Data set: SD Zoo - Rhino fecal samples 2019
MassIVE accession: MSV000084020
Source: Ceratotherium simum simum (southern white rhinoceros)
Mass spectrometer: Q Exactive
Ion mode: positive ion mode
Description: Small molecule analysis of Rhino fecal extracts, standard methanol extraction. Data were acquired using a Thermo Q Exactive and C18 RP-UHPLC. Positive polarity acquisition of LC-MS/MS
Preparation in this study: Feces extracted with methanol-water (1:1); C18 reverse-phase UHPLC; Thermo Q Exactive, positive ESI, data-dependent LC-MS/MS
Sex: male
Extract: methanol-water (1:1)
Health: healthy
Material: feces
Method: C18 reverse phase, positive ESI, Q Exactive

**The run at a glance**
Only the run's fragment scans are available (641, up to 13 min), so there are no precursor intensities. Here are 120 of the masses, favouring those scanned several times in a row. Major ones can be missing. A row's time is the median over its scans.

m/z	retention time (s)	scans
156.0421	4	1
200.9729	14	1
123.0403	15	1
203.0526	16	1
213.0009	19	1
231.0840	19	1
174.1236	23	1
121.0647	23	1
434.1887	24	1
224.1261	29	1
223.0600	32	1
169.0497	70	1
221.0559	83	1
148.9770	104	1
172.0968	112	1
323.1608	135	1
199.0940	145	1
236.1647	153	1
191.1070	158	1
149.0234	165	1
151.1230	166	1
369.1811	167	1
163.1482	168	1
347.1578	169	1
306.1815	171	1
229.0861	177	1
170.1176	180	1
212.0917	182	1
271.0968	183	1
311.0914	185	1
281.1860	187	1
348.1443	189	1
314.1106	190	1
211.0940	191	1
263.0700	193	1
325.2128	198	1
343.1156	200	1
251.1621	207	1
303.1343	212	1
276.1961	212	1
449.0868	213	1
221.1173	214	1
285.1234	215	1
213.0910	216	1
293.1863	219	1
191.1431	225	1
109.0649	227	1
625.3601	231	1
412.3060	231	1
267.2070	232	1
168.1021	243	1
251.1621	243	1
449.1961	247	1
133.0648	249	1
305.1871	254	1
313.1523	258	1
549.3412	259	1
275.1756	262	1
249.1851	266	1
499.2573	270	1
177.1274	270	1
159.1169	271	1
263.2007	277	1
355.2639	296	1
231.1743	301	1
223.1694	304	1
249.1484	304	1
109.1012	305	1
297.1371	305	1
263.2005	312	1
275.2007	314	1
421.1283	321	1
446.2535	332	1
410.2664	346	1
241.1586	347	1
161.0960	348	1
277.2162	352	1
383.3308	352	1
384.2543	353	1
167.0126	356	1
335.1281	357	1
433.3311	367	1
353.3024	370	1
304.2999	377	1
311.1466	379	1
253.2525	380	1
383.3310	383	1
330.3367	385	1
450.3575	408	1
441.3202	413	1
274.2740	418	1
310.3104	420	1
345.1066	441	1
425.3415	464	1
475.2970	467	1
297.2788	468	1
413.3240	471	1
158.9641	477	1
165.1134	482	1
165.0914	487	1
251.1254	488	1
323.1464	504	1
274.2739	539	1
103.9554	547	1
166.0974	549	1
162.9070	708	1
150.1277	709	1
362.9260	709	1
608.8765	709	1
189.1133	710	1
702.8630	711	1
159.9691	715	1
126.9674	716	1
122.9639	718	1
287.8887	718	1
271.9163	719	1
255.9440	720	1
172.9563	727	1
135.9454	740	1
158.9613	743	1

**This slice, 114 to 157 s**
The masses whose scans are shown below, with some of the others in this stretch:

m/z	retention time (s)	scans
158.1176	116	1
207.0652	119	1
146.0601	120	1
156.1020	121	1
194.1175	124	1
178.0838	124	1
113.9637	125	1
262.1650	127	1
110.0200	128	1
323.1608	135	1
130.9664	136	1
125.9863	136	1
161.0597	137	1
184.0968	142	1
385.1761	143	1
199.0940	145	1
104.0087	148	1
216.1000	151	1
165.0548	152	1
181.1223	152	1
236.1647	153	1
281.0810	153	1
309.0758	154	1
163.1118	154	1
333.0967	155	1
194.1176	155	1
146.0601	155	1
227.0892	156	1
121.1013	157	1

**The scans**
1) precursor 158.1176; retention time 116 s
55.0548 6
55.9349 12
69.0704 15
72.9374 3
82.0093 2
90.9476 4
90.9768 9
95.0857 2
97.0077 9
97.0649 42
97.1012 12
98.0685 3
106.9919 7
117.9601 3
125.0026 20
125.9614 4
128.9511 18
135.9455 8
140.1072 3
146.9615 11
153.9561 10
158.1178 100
The ion is C8H16NO2+.

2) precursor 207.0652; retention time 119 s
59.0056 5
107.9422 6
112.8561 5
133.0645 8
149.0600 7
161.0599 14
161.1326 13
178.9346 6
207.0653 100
The ion is C11H11O4+.

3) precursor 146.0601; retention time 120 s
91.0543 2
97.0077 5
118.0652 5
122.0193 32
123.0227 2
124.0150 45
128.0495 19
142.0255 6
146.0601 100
The ion is C9H8NO+.

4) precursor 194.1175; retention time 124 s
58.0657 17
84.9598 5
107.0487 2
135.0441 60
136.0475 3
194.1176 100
[M]+ of C11H16NO2; best candidate, uncertain: (4-carboxyphenyl)methyl-trimethylazanium, C[N+](C)(C)Cc1ccc(C(=O)O)cc1.
Candidates for C11H16NO2 [M]+, with the chance of each: (4-carboxyphenyl)methyl-trimethylazanium, C[N+](C)(C)Cc1ccc(C(=O)O)cc1: 0.57 | (3-carboxyphenyl)methyl-trimethylazanium, C[N+](C)(C)Cc1cccc(C(=O)O)c1: 0.06 | something else: 0.37
Peaks: 58.0657 C3H8N+ | 107.0487 C7H7O+ | 135.0441 C8H7O2+ | 194.1176 C11H16NO2+ precursor

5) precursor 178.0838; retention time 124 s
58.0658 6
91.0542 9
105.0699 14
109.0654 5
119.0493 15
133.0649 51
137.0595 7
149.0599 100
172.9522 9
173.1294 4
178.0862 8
The ion is C8H13NNaO2+. This ion alone may not settle the call. Some main peaks are unassigned, so the spectrum may be mixed.

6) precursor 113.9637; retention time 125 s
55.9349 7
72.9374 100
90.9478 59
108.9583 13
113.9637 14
Probably not a sample metabolite as such: iron adduct ion, FeC2H4NO+.

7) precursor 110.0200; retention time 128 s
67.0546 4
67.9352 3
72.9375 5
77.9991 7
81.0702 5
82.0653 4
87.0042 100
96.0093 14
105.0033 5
Reads as inorganic or metal-containing ion. This scan alone may not settle the call.

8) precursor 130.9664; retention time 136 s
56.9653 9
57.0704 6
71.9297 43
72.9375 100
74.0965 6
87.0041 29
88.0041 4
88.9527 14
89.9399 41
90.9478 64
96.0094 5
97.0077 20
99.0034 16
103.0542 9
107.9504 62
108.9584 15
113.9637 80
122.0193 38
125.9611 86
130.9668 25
Probably not a sample metabolite as such: iron adduct ion, FeC2H5NO2+.

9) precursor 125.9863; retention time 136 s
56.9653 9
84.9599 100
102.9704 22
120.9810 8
Probably not a sample metabolite as such: calcium adduct ion, CaC3H4NO2+.

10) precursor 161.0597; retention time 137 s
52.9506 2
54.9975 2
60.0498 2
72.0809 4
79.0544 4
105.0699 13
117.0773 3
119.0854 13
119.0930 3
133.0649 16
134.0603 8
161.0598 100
The ion is C10H9O2+.

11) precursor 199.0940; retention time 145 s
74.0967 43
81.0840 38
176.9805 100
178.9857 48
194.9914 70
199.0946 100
Best ion formula, uncertain: C8H16NaO4+.

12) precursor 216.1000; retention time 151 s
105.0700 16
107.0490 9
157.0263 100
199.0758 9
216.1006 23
Best ion formula, uncertain: C11H15NNaO2+. This ion alone may not settle the call.
Peaks: 105.0700 C8H9+ | 107.0490 C7H7O+ | 157.0263 C8H6NaO2+ | 216.1006 C11H15NNaO2+ precursor

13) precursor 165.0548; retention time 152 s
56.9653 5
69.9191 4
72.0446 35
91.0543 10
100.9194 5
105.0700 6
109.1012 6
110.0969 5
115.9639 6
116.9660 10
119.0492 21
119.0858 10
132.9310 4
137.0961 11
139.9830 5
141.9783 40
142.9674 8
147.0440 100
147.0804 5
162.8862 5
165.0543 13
The ion is C9H9O3+. This scan alone may not settle the call.
Peaks: 91.0543 C7H7+ | 119.0492 C8H7O+ | 147.0440 C9H7O2+ | 165.0543 C9H9O3+ precursor

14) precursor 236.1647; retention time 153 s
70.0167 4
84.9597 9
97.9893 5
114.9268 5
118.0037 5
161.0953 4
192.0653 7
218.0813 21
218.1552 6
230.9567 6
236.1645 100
Best ion formula, uncertain: C14H22NO2+.

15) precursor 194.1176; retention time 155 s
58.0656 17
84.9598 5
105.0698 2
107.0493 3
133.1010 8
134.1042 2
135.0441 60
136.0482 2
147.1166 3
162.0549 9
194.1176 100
[M]+ of C11H16NO2; best candidate, uncertain: (4-carboxyphenyl)methyl-trimethylazanium, C[N+](C)(C)Cc1ccc(C(=O)O)cc1.
Candidates for C11H16NO2 [M]+, with the chance of each: (4-carboxyphenyl)methyl-trimethylazanium, C[N+](C)(C)Cc1ccc(C(=O)O)cc1: 0.55 | (3-carboxyphenyl)methyl-trimethylazanium, C[N+](C)(C)Cc1cccc(C(=O)O)c1: 0.06 | something else: 0.39
Peaks: 58.0656 C3H8N+ | 107.0493 C7H7O+ | 133.1010 C10H13+ | 135.0441 C8H7O2+ | 194.1176 C11H16NO2+ precursor

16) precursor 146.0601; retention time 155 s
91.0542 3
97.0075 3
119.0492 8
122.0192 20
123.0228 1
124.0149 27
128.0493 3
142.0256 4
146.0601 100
The ion is C9H8NO+.

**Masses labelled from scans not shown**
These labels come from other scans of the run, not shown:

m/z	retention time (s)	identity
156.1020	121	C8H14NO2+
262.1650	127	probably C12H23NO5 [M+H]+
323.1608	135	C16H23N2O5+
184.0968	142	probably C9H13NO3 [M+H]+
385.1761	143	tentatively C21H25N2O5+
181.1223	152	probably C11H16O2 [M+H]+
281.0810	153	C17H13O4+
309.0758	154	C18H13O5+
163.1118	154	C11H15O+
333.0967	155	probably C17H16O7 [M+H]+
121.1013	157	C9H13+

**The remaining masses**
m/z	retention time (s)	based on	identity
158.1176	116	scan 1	probably C8H16NO2+
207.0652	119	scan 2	probably C11H11O4+
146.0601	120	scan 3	probably C9H8NO+
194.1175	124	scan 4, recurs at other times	tentatively (4-carboxyphenyl)methyl-trimethylazanium, C11H16NO2 [M]+, usually a lab contaminant (perhaps background, or a peak's tail)
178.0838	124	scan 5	probably C8H13NNaO2+ (the spectrum may be mixed)
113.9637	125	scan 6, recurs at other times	probably an iron adduct ion (perhaps background, or a peak's tail)
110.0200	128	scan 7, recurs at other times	probably an inorganic or metal-containing ion (perhaps background, or a peak's tail)
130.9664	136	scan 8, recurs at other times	probably an iron adduct ion (perhaps background, or a peak's tail)
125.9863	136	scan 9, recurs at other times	probably a calcium adduct ion (perhaps background, or a peak's tail)
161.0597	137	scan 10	probably C10H9O2+
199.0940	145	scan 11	tentatively C8H16NaO4+
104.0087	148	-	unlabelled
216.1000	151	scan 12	tentatively C11H15NNaO2+
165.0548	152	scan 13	probably C9H9O3+
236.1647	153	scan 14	tentatively C14H22NO2+
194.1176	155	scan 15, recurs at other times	tentatively (4-carboxyphenyl)methyl-trimethylazanium, C11H16NO2 [M]+, usually a lab contaminant (perhaps background, or a peak's tail)
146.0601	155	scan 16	probably C9H8NO+
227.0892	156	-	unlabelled